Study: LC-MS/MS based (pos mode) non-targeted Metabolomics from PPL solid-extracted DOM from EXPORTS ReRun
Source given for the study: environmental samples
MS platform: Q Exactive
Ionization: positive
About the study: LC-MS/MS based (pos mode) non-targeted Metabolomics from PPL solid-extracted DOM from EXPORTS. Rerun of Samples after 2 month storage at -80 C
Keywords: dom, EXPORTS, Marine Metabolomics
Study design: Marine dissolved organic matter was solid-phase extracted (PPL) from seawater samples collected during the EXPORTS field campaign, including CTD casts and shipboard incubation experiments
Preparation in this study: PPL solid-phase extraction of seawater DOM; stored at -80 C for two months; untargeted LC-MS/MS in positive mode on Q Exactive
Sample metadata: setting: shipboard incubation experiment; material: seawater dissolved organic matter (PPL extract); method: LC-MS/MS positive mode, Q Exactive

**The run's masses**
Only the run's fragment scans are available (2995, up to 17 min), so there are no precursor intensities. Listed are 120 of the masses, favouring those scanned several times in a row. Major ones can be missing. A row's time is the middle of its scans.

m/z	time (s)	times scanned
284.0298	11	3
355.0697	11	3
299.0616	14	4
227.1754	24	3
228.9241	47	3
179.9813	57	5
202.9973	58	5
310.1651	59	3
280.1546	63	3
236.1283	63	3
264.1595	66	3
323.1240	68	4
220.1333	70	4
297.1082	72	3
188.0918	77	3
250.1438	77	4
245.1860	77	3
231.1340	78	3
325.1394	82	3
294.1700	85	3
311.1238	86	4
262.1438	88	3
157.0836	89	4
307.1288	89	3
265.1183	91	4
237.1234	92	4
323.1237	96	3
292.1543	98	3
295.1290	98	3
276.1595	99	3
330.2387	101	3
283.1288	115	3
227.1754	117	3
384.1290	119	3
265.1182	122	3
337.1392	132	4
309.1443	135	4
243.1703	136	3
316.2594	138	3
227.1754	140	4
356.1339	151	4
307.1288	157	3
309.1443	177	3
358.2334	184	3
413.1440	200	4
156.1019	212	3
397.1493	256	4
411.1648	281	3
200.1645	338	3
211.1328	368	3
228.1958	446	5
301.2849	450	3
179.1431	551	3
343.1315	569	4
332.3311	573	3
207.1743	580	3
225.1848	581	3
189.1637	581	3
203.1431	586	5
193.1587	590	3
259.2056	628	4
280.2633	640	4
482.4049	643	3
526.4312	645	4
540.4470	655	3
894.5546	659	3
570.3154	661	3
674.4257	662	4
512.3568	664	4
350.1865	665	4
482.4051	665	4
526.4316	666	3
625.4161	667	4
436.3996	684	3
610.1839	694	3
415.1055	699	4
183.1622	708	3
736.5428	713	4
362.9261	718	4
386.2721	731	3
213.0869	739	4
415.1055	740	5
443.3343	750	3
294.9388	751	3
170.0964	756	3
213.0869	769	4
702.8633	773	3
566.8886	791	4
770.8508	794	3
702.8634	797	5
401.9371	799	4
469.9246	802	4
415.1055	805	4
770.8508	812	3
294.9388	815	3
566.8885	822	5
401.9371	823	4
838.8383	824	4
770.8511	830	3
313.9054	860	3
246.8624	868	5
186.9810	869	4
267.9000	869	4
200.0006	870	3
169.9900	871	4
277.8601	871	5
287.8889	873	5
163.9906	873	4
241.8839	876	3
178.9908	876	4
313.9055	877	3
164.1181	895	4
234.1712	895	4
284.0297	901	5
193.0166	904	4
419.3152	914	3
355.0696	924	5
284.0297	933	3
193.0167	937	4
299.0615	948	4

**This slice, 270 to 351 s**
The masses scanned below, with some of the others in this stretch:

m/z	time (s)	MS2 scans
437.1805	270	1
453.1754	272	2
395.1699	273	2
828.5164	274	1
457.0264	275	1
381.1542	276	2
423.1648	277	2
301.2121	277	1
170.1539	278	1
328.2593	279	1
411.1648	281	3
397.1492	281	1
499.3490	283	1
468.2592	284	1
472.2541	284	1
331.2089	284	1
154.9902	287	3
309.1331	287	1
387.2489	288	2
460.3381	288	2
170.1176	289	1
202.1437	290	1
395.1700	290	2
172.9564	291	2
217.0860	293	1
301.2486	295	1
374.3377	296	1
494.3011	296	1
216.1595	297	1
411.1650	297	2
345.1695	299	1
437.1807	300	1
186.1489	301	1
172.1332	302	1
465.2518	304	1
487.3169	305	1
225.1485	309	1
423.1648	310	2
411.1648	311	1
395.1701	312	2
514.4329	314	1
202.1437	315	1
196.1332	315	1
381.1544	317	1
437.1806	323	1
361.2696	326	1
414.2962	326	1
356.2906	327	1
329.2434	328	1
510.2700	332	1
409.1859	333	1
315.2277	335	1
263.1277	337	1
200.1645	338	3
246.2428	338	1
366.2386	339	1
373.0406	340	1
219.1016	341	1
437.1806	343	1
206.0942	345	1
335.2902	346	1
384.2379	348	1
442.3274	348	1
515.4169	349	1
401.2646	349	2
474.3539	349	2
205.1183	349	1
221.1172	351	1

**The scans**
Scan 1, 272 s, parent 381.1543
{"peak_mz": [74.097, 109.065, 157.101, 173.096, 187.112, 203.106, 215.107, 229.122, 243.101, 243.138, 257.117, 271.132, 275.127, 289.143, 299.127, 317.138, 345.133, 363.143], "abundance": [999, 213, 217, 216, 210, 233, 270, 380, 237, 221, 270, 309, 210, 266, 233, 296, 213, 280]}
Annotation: Ion C19H25O8+, likely [M+H]+ of C19H24O8; structure open.
Annotated peaks: m/z 109.065 C7H9O+; m/z 157.101 C12H13+; m/z 173.096 C12H13O+; m/z 187.112 C13H15O+; m/z 203.106 C13H15O2+; m/z 215.107 C14H15O2+; m/z 229.122 C15H17O2+; m/z 243.101 C15H15O3+; m/z 243.138 C16H19O2+; m/z 257.117 C16H17O3+; m/z 289.143 C17H21O4+ (loss of C2H4O4)

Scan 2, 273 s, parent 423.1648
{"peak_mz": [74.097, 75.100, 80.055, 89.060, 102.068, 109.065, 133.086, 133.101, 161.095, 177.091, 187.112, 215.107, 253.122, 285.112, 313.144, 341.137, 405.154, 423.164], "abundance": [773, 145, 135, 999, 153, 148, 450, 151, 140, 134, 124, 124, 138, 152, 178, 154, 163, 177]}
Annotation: Ion C21H27O9+, likely [M+H]+ of C21H26O9; structure open.
Annotated peaks: m/z 89.060 C4H9O2+; m/z 109.065 C7H9O+; m/z 133.086 C6H13O3+; m/z 133.101 C10H13+; m/z 161.095 C11H13O+; m/z 177.091 C11H13O2+; m/z 187.112 C13H15O+; m/z 215.107 C14H15O2+; m/z 253.122 C17H17O2+; m/z 285.112 C17H17O4+; m/z 313.144 C19H21O4+; m/z 405.154 C21H25O8+ (loss of H2O); m/z 423.164 precursor

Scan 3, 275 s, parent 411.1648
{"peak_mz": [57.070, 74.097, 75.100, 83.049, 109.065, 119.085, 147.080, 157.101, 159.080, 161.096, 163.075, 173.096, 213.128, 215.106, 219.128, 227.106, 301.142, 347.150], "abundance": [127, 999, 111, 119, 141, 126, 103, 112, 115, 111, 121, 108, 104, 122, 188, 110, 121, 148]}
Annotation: Ion C20H27O9+, likely [M+H]+ of C20H26O9; structure open.
Annotated peaks: m/z 57.070 C4H9+; m/z 83.049 C5H7O+; m/z 109.065 C7H9O+; m/z 119.085 C9H11+; m/z 147.080 C10H11O+; m/z 157.101 C12H13+; m/z 159.080 C11H11O+; m/z 161.096 C11H13O+; m/z 163.075 C10H11O2+; m/z 173.096 C12H13O+; m/z 213.128 C15H17O+; m/z 215.106 C14H15O2+; m/z 347.150 C19H23O6+ (loss of CH2O2 + H2O)

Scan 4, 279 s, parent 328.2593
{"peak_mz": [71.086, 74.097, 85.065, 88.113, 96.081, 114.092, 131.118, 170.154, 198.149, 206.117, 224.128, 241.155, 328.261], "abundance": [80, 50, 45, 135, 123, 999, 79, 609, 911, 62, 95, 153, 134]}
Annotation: Composition C17H34N3O3+; not identified further.
Annotated peaks: m/z 71.086 C5H11+; m/z 74.097 C4H12N+; m/z 85.065 C5H9O+; m/z 88.113 C5H14N+; m/z 96.081 C6H10N+; m/z 114.092 C6H12NO+; m/z 131.118 C6H15N2O+; m/z 170.154 C10H20NO+; m/z 198.149 C11H20NO2+; m/z 241.155 C12H21N2O3+ (loss of C5H13N); m/z 328.261 precursor

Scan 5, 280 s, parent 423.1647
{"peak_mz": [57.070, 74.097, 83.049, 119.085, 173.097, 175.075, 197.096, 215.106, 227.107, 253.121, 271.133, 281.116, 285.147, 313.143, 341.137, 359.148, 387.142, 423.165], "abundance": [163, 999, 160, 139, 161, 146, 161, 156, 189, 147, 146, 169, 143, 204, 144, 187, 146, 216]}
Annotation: Ion C21H27O9+, likely [M+H]+ of C21H26O9; structure open. This scan alone may not settle the call.
Annotated peaks: m/z 57.070 C4H9+; m/z 83.049 C5H7O+; m/z 119.085 C9H11+; m/z 173.097 C12H13O+; m/z 175.075 C11H11O2+; m/z 197.096 C14H13O+; m/z 227.107 C15H15O2+; m/z 271.133 C17H19O3+; m/z 313.143 C19H21O4+; m/z 423.165 precursor

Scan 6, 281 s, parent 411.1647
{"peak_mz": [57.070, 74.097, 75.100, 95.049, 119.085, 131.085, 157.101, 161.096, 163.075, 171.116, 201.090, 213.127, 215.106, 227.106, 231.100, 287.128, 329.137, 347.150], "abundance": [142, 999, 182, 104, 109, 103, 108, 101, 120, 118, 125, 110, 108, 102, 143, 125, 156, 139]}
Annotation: Ion C20H27O9+, likely [M+H]+ of C20H26O9; structure open.

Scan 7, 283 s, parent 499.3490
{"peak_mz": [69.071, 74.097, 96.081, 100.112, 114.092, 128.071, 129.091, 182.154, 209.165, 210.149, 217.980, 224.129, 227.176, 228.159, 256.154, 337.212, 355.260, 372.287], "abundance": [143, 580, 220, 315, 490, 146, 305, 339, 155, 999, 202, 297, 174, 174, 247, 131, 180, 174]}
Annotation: Composition C25H47N4O6+; not identified further. Class: Fatty Acyls.
Annotated peaks: m/z 69.071 C5H9+; m/z 74.097 C4H12N+; m/z 96.081 C6H10N+; m/z 100.112 C6H14N+; m/z 114.092 C6H12NO+; m/z 128.071 C6H10NO2+; m/z 129.091 C7H13O2+; m/z 182.154 C11H20NO+; m/z 209.165 C12H21N2O+; m/z 210.149 C12H20NO2+; m/z 224.129 C12H18NO3+; m/z 227.176 C12H23N2O2+; m/z 228.159 C12H22NO3+; m/z 256.154 C13H22NO4+; m/z 337.212 C18H29N2O4+; m/z 355.260 C19H35N2O4+; m/z 372.287 C19H38N3O4+

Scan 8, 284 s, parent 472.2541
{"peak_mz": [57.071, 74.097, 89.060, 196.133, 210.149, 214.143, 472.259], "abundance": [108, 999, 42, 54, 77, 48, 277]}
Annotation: Best ion formula, uncertain: C23H38NO9+. This spectrum alone may not be enough to confirm it.
Annotated peaks: m/z 57.071 C4H9+; m/z 89.060 C4H9O2+; m/z 196.133 C11H18NO2+; m/z 210.149 C12H20NO2+; m/z 472.259 precursor

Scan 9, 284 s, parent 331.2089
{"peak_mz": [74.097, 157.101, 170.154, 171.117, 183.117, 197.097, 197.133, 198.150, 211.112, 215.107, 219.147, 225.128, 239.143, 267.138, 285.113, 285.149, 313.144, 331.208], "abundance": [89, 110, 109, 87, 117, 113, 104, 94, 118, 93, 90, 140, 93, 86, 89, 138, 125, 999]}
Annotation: Likely calcium adduct ion: CaC15H35N2OS+.

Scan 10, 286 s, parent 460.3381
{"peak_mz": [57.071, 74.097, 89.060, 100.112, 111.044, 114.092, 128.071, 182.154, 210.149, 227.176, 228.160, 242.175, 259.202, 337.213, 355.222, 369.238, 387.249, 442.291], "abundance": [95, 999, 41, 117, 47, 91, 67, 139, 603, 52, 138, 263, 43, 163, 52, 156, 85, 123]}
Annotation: Ion C23H46N3O6+, likely [M+NH4]+ of C23H42N2O6; structure open.
Annotated peaks: m/z 57.071 C4H9+; m/z 74.097 C4H12N+; m/z 100.112 C6H14N+; m/z 111.044 C6H7O2+; m/z 114.092 C6H12NO+; m/z 128.071 C6H10NO2+; m/z 182.154 C11H20NO+; m/z 210.149 C12H20NO2+; m/z 227.176 C12H23N2O2+; m/z 228.160 C12H22NO3+; m/z 242.175 C13H24NO3+; m/z 259.202 C13H27N2O3+; m/z 387.249 C19H35N2O6+ (loss of C4H11N)

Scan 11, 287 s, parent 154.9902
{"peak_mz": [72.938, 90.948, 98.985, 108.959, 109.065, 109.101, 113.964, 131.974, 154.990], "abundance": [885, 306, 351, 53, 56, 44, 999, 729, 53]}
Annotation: Reads as inorganic or metal-containing ion.

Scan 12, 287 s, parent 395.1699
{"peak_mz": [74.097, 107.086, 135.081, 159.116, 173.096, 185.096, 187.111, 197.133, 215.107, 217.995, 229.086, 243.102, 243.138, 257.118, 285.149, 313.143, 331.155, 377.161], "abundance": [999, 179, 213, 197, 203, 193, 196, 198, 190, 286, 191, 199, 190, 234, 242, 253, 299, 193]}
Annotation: Ion C20H27O8+, likely [M+H]+ of C20H26O8; structure open.
Annotated peaks: m/z 107.086 C8H11+; m/z 135.081 C9H11O+; m/z 159.116 C12H15+; m/z 173.096 C12H13O+; m/z 185.096 C13H13O+; m/z 187.111 C13H15O+; m/z 197.133 C15H17+; m/z 215.107 C14H15O2+; m/z 229.086 C14H13O3+; m/z 243.102 C15H15O3+; m/z 243.138 C16H19O2+; m/z 257.118 C16H17O3+; m/z 285.149 C18H21O3+; m/z 313.143 C19H21O4+; m/z 331.155 C19H23O5+ (loss of CH2O2 + H2O); m/z 377.161 C20H25O7+ (loss of H2O)

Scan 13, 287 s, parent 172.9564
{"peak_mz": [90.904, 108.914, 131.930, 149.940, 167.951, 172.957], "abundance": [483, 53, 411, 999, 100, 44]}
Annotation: Reads as inorganic or metal-containing ion.

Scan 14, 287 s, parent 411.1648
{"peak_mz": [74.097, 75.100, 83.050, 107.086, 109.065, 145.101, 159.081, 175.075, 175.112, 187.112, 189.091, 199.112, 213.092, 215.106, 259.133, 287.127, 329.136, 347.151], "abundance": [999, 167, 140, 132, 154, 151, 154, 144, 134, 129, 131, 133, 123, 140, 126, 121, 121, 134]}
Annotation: Ion C20H27O9+, likely [M+H]+ of C20H26O9; structure open.
Annotated peaks: m/z 83.050 C5H7O+; m/z 107.086 C8H11+; m/z 109.065 C7H9O+; m/z 145.101 C11H13+; m/z 159.081 C11H11O+; m/z 175.075 C11H11O2+; m/z 175.112 C12H15O+; m/z 187.112 C13H15O+; m/z 189.091 C12H13O2+; m/z 199.112 C14H15O+; m/z 213.092 C14H13O2+; m/z 259.133 C16H19O3+

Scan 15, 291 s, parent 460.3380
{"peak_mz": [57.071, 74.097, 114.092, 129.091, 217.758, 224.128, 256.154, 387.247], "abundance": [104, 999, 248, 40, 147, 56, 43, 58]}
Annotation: Ion C23H46N3O6+, likely [M+NH4]+ of C23H42N2O6; structure open. This scan alone may not settle the call.
Annotated peaks: m/z 57.071 C4H9+; m/z 74.097 C4H12N+; m/z 114.092 C6H12NO+; m/z 129.091 C7H13O2+; m/z 224.128 C12H18NO3+; m/z 256.154 C13H22NO4+

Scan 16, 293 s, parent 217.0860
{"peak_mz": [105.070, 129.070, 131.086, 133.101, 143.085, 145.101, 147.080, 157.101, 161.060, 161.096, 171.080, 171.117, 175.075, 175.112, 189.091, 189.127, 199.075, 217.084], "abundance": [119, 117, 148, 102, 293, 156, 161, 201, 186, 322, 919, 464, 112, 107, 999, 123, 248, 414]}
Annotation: Composition C13H13O3+; not identified further.
Annotated peaks: m/z 105.070 C8H9+; m/z 129.070 C10H9+ (loss of C3H4O3); m/z 131.086 C10H11+ (loss of C3H2O3); m/z 133.101 C10H13+ (loss of C3O3); m/z 143.085 C11H11+ (loss of C2H2O3); m/z 145.101 C11H13+ (loss of C2O3); m/z 147.080 C10H11O+ (loss of C3H2O2); m/z 161.060 C10H9O2+ (loss of C3H4O); m/z 161.096 C11H13O+ (loss of C2O2); m/z 171.080 C12H11O+ (loss of CH2O2); m/z 175.075 C11H11O2+ (loss of C2H2O); m/z 189.091 C12H13O2+ (loss of CO); m/z 199.075 C13H11O2+ (loss of H2O); m/z 217.084 precursor

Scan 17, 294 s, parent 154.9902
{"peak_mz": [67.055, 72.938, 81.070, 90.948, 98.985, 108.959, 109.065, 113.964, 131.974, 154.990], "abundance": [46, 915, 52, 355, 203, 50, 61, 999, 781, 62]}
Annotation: Reads as inorganic or metal-containing ion.

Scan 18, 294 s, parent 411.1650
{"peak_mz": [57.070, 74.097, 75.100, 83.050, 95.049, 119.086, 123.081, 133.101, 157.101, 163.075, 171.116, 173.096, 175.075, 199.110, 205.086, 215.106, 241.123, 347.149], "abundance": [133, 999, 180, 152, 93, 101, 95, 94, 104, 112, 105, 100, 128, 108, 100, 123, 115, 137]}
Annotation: Ion C20H27O9+, likely [M+H]+ of C20H26O9; structure open.

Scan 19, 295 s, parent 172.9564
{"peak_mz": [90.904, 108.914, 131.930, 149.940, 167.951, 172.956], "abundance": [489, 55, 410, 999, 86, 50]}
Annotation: Reads as inorganic or metal-containing ion.

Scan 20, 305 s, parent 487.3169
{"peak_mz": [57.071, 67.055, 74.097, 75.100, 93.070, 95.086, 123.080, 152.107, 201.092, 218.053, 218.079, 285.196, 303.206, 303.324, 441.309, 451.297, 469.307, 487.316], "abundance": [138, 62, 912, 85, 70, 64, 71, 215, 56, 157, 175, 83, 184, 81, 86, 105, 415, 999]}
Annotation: Composition C28H43N2O5+; not identified further.
Annotated peaks: m/z 57.071 C4H9+; m/z 67.055 C5H7+; m/z 74.097 C4H12N+; m/z 93.070 C7H9+; m/z 95.086 C7H11+; m/z 123.080 C8H11O+; m/z 152.107 C9H14NO+; m/z 201.092 C13H13O2+; m/z 451.297 C28H39N2O3+ (loss of 2 H2O); m/z 469.307 C28H41N2O4+ (loss of H2O); m/z 487.316 precursor

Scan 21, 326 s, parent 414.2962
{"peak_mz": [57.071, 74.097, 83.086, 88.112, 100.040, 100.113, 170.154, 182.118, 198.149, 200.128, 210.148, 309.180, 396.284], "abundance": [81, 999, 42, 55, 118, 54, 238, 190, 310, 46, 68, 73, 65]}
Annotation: Best ion formula, uncertain: C21H40N3O5+.
Annotated peaks: m/z 57.071 C4H9+; m/z 74.097 C4H12N+; m/z 83.086 C6H11+; m/z 88.112 C5H14N+; m/z 100.040 C4H6NO2+; m/z 100.113 C6H14N+; m/z 170.154 C10H20NO+; m/z 182.118 C10H16NO2+; m/z 198.149 C11H20NO2+; m/z 200.128 C10H18NO3+; m/z 210.148 C12H20NO2+

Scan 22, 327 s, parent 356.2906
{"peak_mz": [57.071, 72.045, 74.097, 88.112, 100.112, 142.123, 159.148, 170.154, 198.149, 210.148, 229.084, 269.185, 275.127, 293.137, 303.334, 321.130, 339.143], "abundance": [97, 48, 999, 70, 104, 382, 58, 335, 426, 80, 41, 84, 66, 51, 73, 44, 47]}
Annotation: Ion C19H38N3O3+, likely [M+H]+ of C19H37N3O3; structure open.
Annotated peaks: m/z 57.071 C4H9+; m/z 72.045 C3H6NO+; m/z 74.097 C4H12N+; m/z 88.112 C5H14N+; m/z 100.112 C6H14N+; m/z 142.123 C8H16NO+; m/z 170.154 C10H20NO+; m/z 198.149 C11H20NO2+

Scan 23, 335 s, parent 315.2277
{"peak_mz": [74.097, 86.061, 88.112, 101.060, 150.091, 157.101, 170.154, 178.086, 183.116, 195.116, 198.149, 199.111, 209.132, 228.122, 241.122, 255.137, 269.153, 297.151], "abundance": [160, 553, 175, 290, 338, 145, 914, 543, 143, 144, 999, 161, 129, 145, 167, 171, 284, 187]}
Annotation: Best ion formula, uncertain: C16H31N2O4+. This spectrum alone may not be enough to confirm it.
Annotated peaks: m/z 74.097 C4H12N+; m/z 86.061 C4H8NO+; m/z 88.112 C5H14N+; m/z 101.060 C5H9O2+; m/z 150.091 C9H12NO+; m/z 157.101 C12H13+; m/z 170.154 C10H20NO+; m/z 198.149 C11H20NO2+
Structure candidates for C16H30N2O4 [M+H]+, most likely first: 7% CCCC(=O)NCCCCCCNC(=O)CCCCC(=O)O (in silico); 3% CC(C)C(=O)NCCCCCCNC(=O)CCCCC(=O)O (in silico); 90% none of these

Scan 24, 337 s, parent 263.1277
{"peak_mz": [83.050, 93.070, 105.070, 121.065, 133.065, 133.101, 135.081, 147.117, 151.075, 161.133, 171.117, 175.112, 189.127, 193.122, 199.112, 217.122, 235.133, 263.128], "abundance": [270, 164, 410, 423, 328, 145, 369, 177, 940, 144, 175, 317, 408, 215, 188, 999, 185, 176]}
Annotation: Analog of 7alpha-Hydroxydehydrocostus lactone (C=C1CCC2(O)C(=C)C(=O)OC2C2C(=C)CCC12); mass difference +15.9949, +O. Formula C15H18O4, [M+H]+. The formula is firmer than the structure.
Annotated peaks: m/z 83.050 C5H7O+; m/z 93.070 C7H9+; m/z 105.070 C8H9+; m/z 121.065 C8H9O+; m/z 133.065 C9H9O+; m/z 133.101 C10H13+; m/z 135.081 C9H11O+; m/z 147.117 C11H15+; m/z 151.075 C9H11O2+; m/z 175.112 C12H15O+ (loss of C3H4O3); m/z 189.127 C13H17O+ (loss of C2H2O3); m/z 193.122 C12H17O2+ (loss of C3H2O2); m/z 199.112 C14H15O+ (loss of CH2O2 + H2O); m/z 217.122 C14H17O2+ (loss of CH2O2); m/z 235.133 C14H19O3+ (loss of CO); m/z 263.128 precursor

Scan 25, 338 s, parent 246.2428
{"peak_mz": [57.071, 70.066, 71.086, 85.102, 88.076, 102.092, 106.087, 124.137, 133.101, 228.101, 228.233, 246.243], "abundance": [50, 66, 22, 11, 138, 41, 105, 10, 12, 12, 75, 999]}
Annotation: Composition C14H32NO2+; not identified further.
Annotated peaks: m/z 57.071 C4H9+; m/z 71.086 C5H11+; m/z 85.102 C6H13+; m/z 228.233 C14H30NO+ (loss of H2O); m/z 246.243 precursor

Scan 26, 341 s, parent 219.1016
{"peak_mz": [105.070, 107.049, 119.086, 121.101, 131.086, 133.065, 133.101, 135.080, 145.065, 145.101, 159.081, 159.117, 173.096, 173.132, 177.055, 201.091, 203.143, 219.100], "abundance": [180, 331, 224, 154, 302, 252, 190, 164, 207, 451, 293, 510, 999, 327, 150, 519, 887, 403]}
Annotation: Composition C13H15O3+; not identified further.
Annotated peaks: m/z 105.070 C8H9+; m/z 107.049 C7H7O+; m/z 119.086 C9H11+; m/z 121.101 C9H13+ (loss of C4H2O3); m/z 131.086 C10H11+ (loss of C3H4O3); m/z 133.065 C9H9O+ (loss of C4H6O2); m/z 133.101 C10H13+ (loss of C3H2O3); m/z 135.080 C9H11O+ (loss of C4H4O2); m/z 145.065 C10H9O+ (loss of C3H6O2); m/z 145.101 C11H13+ (loss of C2H2O3); m/z 159.081 C11H11O+ (loss of C2H4O2); m/z 173.096 C12H13O+ (loss of CH2O2); m/z 177.055 C10H9O3+ (loss of C3H6); m/z 201.091 C13H13O2+ (loss of H2O); m/z 219.100 precursor

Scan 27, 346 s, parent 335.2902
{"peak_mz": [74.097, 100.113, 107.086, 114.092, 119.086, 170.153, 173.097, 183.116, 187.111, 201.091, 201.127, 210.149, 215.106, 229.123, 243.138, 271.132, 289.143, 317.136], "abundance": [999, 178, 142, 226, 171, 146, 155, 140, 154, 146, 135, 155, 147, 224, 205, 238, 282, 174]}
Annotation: Formula candidates: C17H39N2O4+, score 0.09. Small ions: 119.086 C9H11+, 114.092 C6H12NO+, 107.086 C8H11+, 100.113 C6H14N+, 74.097 C4H12N+.

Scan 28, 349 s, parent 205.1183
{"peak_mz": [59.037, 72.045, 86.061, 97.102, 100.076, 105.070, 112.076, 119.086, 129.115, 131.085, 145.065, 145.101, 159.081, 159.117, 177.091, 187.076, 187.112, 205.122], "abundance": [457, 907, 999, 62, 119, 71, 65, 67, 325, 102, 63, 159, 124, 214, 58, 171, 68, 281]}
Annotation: Ion C8H17N2O4+, likely [M+H]+ of C8H16N2O4; structure open.
Annotated peaks: m/z 72.045 C3H6NO+; m/z 86.061 C4H8NO+; m/z 97.102 C7H13+; m/z 100.076 C5H10NO+; m/z 112.076 C6H10NO+ (loss of C2H7NO3)
Structure candidates for C8H16N2O4 [M+H]+, most likely first: 37% (8-amino-8-oxooctyl) nitrate, NC(=O)CCCCCCCO[N+](=O)[O-]; 63% none of these

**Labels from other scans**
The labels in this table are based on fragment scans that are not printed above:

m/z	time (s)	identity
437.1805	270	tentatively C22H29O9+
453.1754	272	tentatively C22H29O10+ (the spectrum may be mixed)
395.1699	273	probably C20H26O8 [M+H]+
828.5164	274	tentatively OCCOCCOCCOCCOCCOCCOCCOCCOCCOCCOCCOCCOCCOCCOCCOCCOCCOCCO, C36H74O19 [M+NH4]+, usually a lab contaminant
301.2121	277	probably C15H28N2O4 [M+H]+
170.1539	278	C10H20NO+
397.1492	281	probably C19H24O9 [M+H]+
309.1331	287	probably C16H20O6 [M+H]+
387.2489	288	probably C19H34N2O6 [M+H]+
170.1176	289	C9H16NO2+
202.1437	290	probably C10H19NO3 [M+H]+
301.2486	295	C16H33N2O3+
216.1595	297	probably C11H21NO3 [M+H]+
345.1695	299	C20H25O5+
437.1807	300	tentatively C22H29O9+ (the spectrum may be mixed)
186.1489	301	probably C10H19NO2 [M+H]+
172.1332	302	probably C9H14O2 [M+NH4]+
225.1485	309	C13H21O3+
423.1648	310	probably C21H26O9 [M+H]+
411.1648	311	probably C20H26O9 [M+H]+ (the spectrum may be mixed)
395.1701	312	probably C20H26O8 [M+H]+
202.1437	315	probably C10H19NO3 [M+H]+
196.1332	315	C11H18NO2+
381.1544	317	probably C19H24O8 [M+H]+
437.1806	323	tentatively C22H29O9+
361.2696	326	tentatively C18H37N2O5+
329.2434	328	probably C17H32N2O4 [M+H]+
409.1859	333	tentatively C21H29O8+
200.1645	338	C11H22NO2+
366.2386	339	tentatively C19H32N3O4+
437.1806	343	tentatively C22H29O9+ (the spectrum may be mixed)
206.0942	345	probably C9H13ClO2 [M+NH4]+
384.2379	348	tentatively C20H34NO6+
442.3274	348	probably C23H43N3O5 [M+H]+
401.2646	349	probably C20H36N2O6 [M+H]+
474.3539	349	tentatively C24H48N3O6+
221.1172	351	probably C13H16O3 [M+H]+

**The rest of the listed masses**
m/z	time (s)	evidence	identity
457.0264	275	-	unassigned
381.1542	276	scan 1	probably C19H24O8 [M+H]+
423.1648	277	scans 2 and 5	probably C21H26O9 [M+H]+
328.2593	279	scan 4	C17H34N3O3+
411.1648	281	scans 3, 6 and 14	probably C20H26O9 [M+H]+
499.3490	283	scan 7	C25H47N4O6+
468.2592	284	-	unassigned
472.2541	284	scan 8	tentatively C23H38NO9+
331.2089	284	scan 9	probably a calcium adduct ion
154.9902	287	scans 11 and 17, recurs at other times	probably an inorganic or metal-containing ion (perhaps background, or a peak's tail)
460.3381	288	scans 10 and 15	probably C23H42N2O6 [M+NH4]+
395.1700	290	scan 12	probably C20H26O8 [M+H]+
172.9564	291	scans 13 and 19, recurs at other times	probably an inorganic or metal-containing ion (perhaps background, or a peak's tail)
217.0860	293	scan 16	C13H13O3+
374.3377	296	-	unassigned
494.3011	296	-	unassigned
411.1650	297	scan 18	probably C20H26O9 [M+H]+
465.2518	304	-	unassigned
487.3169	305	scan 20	C28H43N2O5+
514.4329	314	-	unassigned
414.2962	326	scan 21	tentatively C21H40N3O5+
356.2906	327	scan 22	probably C19H37N3O3 [M+H]+
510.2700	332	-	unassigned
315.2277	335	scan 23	tentatively C16H31N2O4+
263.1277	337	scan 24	probably C15H18O4 [M+H]+
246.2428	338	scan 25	C14H32NO2+
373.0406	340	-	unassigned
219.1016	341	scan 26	C13H15O3+
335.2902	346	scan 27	unassigned
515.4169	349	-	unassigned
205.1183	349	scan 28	probably C8H16N2O4 [M+H]+